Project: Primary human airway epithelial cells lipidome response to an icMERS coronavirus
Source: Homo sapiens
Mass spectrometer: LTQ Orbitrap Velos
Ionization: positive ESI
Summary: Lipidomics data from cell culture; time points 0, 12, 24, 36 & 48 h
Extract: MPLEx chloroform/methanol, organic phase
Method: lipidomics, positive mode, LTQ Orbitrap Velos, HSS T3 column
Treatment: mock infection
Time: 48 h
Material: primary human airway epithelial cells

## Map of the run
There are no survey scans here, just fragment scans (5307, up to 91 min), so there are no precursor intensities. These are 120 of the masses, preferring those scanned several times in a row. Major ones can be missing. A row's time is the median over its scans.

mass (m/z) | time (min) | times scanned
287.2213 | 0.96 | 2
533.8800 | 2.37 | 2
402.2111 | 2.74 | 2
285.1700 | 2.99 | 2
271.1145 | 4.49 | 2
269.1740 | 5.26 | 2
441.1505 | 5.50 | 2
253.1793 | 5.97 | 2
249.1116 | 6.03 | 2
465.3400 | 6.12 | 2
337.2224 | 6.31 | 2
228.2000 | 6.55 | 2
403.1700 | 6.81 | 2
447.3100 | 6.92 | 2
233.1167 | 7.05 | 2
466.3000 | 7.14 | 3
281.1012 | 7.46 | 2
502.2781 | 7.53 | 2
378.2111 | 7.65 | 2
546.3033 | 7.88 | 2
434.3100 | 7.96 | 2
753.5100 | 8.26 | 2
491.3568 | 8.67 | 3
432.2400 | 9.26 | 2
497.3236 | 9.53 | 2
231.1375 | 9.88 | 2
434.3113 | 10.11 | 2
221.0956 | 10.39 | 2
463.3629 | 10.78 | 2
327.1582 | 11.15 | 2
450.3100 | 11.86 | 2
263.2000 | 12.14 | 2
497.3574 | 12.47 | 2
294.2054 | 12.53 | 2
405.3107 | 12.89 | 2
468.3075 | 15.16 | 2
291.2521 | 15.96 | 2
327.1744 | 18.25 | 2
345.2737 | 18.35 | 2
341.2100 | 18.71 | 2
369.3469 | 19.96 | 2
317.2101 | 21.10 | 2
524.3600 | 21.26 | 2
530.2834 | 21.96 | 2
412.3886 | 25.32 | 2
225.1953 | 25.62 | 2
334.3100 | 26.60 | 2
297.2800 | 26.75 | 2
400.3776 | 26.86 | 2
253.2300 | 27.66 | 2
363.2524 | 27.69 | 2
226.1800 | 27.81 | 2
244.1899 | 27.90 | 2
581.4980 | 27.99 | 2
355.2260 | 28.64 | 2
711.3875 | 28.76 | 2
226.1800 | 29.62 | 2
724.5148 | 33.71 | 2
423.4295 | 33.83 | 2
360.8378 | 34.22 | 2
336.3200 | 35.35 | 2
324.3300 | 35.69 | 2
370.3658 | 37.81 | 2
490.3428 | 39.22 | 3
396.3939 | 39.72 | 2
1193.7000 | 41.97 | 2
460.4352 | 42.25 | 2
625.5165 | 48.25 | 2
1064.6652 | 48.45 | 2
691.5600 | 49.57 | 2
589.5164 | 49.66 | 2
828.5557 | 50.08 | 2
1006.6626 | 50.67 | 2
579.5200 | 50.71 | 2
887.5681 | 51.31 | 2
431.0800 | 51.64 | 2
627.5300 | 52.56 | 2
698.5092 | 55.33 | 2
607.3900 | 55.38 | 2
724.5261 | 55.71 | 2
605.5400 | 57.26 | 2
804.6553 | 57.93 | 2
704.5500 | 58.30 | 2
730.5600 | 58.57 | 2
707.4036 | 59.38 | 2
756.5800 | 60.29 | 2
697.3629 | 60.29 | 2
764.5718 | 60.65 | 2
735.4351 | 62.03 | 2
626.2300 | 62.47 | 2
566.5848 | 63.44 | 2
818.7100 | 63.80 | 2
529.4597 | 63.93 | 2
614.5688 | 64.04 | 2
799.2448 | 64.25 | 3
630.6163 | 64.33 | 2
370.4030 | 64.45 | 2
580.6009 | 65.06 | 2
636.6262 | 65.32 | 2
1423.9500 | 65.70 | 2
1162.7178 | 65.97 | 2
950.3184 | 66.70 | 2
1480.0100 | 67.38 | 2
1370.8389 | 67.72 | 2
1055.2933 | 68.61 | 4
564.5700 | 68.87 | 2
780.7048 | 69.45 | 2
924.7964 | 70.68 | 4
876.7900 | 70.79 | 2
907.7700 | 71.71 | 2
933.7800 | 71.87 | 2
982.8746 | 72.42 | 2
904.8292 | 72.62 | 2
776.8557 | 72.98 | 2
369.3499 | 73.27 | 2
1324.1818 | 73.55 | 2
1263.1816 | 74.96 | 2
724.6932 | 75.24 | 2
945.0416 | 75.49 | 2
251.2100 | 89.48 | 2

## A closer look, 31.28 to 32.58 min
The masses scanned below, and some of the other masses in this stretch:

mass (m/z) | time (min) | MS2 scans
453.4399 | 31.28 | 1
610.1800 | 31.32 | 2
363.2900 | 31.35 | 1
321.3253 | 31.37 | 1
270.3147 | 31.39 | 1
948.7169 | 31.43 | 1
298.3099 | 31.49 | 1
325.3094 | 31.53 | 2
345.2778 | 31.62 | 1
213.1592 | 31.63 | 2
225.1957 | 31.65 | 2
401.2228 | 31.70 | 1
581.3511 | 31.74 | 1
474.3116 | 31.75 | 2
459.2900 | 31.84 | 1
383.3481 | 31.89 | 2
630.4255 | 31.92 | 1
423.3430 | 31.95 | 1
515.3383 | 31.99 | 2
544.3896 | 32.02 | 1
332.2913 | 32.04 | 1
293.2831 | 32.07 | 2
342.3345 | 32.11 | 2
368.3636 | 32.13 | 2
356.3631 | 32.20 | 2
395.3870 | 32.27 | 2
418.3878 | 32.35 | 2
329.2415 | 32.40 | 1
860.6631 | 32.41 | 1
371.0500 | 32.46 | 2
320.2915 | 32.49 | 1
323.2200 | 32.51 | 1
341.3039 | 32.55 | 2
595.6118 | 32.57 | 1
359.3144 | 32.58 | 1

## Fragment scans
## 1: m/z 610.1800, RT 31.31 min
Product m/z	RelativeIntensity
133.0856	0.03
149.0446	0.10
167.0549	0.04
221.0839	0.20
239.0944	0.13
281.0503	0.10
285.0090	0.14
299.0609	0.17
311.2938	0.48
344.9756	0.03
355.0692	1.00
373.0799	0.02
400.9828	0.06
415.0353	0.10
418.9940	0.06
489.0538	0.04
Reads as siloxane background ion.

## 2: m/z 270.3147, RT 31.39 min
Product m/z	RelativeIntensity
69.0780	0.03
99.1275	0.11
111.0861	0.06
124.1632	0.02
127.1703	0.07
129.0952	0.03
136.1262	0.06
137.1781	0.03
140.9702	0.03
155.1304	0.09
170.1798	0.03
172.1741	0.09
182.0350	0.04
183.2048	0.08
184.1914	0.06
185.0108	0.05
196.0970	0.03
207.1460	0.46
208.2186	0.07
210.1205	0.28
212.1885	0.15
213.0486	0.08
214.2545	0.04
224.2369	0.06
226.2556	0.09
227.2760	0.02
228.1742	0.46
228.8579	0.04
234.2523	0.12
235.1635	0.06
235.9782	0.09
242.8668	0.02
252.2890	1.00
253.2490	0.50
Ion formula probably C18H40N+. Some main peaks are unassigned, so the spectrum may be mixed.

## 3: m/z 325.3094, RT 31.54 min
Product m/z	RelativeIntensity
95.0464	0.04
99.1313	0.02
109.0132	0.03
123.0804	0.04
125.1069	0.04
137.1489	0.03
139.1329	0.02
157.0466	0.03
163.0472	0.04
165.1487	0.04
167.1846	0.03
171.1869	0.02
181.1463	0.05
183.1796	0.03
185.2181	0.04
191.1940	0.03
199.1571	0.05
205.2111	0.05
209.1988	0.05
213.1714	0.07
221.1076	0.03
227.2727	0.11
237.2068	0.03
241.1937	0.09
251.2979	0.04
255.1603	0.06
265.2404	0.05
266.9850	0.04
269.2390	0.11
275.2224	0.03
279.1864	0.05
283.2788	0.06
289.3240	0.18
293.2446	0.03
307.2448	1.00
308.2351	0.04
Ion formula C21H41O2+; adduct and structure open. A better scan would help confirm this. Some main peaks are unassigned, so the spectrum may be mixed.

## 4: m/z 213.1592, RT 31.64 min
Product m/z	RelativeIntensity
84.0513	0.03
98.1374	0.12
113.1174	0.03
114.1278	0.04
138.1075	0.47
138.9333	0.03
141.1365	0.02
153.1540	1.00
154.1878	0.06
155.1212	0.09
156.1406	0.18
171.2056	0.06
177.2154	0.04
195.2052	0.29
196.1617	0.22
Ion formula C11H21N2O2+; adduct and structure open. A better scan would help confirm this. Some main peaks are unassigned, so the spectrum may be mixed.

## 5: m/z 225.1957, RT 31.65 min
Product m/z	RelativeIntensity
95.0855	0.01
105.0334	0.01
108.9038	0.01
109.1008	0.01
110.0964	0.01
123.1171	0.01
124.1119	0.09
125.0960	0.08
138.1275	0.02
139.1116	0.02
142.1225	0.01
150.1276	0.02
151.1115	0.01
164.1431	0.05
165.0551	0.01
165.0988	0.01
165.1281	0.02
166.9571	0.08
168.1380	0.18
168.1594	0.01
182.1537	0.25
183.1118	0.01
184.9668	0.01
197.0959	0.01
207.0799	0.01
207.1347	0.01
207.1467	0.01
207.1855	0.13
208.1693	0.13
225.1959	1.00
Likely formula C13H24N2O ([M+H]+, ion C13H25N2O+).
Fragment ions:
  110.0964 C7H12N+
  124.1119 C8H14N+
  125.0960 C8H13O+
  138.1275 C9H16N+ loss of C4H9NO
  139.1116 C9H15O+ loss of C4H10N2
  142.1225 C8H16NO+ loss of C5H9N
  150.1276 C10H16N+ loss of C3H9NO
  164.1431 C11H18N+ loss of C2H7NO
  165.1281 C11H17O+ loss of C2H8N2
  168.1380 C10H18NO+ loss of C3H7N
  182.1537 C11H20NO+ loss of C2H5N
  207.1855 C13H23N2+ loss of H2O
  208.1693 C13H22NO+ loss of NH3
  225.1959 precursor

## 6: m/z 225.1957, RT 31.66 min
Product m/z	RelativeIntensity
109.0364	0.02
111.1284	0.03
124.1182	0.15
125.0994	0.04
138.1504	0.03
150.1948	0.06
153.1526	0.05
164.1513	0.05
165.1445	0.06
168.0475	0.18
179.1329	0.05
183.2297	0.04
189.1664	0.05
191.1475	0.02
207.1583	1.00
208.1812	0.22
Ion formula C13H25N2O+; adduct and structure open. A better scan would help confirm this. Some main peaks are unassigned, so the spectrum may be mixed.

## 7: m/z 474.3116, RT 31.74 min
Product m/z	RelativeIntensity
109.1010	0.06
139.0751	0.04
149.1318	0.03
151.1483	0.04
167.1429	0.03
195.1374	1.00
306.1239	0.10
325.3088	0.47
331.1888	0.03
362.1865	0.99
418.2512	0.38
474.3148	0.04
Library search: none. Tentative formulas, best first: C28H45NO3P+ 0.15. Neutral losses: C4H8 to 418.2512. Low-mass fragments fit 109.1010 C8H13+.

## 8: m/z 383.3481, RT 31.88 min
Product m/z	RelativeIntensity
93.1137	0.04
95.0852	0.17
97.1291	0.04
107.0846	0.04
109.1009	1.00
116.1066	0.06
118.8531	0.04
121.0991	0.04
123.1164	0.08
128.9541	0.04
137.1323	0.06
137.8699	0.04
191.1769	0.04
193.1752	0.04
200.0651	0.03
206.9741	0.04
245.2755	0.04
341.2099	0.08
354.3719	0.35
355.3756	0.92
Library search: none. No formula scored well. Low-mass fragments fit 137.1323 C10H17+, 123.1164 C9H15+, 109.1009 C8H13+, 95.0852 C7H11+.

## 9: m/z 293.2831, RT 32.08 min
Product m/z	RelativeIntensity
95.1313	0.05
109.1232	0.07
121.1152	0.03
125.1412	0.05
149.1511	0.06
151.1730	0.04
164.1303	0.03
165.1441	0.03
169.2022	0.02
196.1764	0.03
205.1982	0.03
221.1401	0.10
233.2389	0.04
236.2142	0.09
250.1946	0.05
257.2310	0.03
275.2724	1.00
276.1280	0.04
Ion formula probably C20H37O+.
Fragment ions:
  275.2724 C20H35+ loss of H2O

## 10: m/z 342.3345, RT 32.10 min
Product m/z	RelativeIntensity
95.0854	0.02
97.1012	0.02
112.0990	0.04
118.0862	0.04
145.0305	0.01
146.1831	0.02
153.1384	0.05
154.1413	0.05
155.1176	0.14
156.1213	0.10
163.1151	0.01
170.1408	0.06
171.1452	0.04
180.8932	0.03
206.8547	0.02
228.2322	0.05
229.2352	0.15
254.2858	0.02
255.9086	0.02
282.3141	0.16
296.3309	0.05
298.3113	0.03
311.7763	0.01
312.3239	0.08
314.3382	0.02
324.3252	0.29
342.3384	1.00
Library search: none. No formula scored well. Neutral losses: H2O to 324.3252, CH2O to 312.3239, CH2O2 to 296.3309, C2H4O2 to 282.3141. Low-mass fragments fit 118.0862 C5H12NO2+, 97.1012 C7H13+, 95.0854 C7H11+.

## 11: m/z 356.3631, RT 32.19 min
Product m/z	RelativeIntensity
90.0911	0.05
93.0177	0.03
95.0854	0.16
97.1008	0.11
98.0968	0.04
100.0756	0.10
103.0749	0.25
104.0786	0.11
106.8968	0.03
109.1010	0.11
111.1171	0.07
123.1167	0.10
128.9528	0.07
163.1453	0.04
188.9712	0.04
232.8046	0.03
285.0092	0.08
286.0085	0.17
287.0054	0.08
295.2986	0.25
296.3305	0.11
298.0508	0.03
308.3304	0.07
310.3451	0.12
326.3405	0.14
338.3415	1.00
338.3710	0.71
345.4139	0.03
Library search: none. No formula scored well. Low-mass fragments fit 123.1167 C9H15+, 111.1171 C8H15+, 109.1010 C8H13+, 100.0756 C5H10NO+, 97.1008 C7H13+, 95.0854 C7H11+.

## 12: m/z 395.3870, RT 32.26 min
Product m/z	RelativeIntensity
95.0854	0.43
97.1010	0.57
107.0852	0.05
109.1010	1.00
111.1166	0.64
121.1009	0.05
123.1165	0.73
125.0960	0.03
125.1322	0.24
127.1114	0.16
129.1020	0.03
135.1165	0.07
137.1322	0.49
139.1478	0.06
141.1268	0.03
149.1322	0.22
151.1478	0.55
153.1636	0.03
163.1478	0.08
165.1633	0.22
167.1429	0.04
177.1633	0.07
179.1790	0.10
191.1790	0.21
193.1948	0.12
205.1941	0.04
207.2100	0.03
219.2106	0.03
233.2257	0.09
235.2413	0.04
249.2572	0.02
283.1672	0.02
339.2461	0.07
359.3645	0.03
Likely formula C26H50O2 ([M+H]+, ion C26H51O2+).
Fragment ions:
  95.0854 C7H11+
  97.1010 C7H13+
  107.0852 C8H11+
  109.1010 C8H13+
  111.1166 C8H15+
  121.1009 C9H13+
  123.1165 C9H15+
  125.1322 C9H17+
  127.1114 C8H15O+
  135.1165 C10H15+
  137.1322 C10H17+
  139.1478 C10H19+
  149.1322 C11H17+
  151.1478 C11H19+
  163.1478 C12H19+
  165.1633 C12H21+
  177.1633 C13H21+
  179.1790 C13H23+
  191.1790 C14H23+
  193.1948 C14H25+
  205.1941 C15H25+
  235.2413 C17H31+

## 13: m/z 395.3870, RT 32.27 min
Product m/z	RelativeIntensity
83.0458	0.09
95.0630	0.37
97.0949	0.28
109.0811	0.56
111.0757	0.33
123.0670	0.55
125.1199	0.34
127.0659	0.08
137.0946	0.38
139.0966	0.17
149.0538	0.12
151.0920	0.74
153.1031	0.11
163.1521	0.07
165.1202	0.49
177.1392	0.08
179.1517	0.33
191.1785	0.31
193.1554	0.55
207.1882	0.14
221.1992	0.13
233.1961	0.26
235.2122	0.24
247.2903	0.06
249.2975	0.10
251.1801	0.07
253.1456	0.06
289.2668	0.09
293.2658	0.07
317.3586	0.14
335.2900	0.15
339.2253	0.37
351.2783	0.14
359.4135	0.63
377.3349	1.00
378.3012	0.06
Ion formula C26H51O2+; adduct and structure open. A better scan would help confirm this. Some main peaks are unassigned, so the spectrum may be mixed.

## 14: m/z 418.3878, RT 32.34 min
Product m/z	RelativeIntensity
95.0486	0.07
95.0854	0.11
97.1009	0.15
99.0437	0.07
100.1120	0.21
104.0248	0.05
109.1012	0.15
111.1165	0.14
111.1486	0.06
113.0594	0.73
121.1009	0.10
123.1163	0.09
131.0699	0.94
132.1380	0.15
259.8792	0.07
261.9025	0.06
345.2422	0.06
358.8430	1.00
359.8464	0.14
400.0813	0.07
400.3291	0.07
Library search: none. No formula scored well. Low-mass fragments fit 132.1380 C7H18NO+, 123.1163 C9H15+, 121.1009 C9H13+, 111.1165 C8H15+, 109.1012 C8H13+, 100.1120 C6H14N+, 97.1009 C7H13+, 95.0854 C7H11+.

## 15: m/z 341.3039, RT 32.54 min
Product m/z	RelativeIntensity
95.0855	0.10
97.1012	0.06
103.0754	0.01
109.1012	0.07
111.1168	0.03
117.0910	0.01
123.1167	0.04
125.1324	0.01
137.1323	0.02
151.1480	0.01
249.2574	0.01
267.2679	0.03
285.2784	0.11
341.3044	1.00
Ion formula C21H41O3+; adduct and structure open. Likely class: Glycerolipids.
Fragment ions:
  95.0855 C7H11+
  97.1012 C7H13+
  103.0754 C5H11O2+
  109.1012 C8H13+
  111.1168 C8H15+
  117.0910 C6H13O2+
  123.1167 C9H15+
  125.1324 C9H17+
  137.1323 C10H17+
  151.1480 C11H19+
  249.2574 C18H33+ loss of C3H8O3
  267.2679 C18H35O+ loss of C3H6O2
  285.2784 C18H37O2+ loss of C3H4O
  341.3044 precursor

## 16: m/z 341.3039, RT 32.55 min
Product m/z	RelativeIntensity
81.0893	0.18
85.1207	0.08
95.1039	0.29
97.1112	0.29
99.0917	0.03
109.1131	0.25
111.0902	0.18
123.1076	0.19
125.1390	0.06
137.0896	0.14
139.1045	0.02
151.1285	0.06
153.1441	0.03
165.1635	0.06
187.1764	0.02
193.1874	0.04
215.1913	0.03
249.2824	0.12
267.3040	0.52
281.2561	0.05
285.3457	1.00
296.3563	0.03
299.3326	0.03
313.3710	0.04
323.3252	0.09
Ion formula C21H41O3+; adduct and structure open. A better scan would help confirm this. Some main peaks are unassigned, so the spectrum may be mixed.

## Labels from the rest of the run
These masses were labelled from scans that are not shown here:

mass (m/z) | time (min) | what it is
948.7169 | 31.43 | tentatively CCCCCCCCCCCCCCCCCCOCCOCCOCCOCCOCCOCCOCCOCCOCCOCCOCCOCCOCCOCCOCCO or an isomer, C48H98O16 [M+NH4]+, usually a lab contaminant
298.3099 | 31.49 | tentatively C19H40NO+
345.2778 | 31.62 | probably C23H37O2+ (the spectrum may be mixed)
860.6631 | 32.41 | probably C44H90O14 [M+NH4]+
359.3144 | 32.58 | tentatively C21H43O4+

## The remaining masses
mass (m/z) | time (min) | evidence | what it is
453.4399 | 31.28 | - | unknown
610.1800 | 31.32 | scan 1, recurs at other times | probably a siloxane background ion (perhaps background, or a peak's tail)
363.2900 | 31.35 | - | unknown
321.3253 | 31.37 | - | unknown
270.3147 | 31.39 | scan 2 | tentatively C18H40N+ (the spectrum may be mixed)
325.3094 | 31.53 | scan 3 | probably C21H41O2+ (the spectrum may be mixed)
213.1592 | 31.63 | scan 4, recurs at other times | probably C11H21N2O2+ (the spectrum may be mixed) (perhaps background, or a peak's tail)
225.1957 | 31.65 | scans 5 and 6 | probably C13H24N2O [M+H]+
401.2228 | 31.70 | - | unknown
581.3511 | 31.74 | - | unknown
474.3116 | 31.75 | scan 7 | unknown
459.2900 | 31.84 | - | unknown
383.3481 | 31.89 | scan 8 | unknown
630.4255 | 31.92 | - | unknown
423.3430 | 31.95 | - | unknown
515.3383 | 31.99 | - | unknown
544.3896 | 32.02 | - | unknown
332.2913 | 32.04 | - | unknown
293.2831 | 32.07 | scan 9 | tentatively C20H37O+
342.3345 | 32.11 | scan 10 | unknown
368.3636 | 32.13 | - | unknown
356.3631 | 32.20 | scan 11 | unknown
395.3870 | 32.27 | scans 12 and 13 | probably C26H50O2 [M+H]+
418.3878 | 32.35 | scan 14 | unknown
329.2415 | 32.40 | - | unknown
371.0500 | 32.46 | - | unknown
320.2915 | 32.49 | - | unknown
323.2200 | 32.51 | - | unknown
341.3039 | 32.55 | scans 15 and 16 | C21H41O3+
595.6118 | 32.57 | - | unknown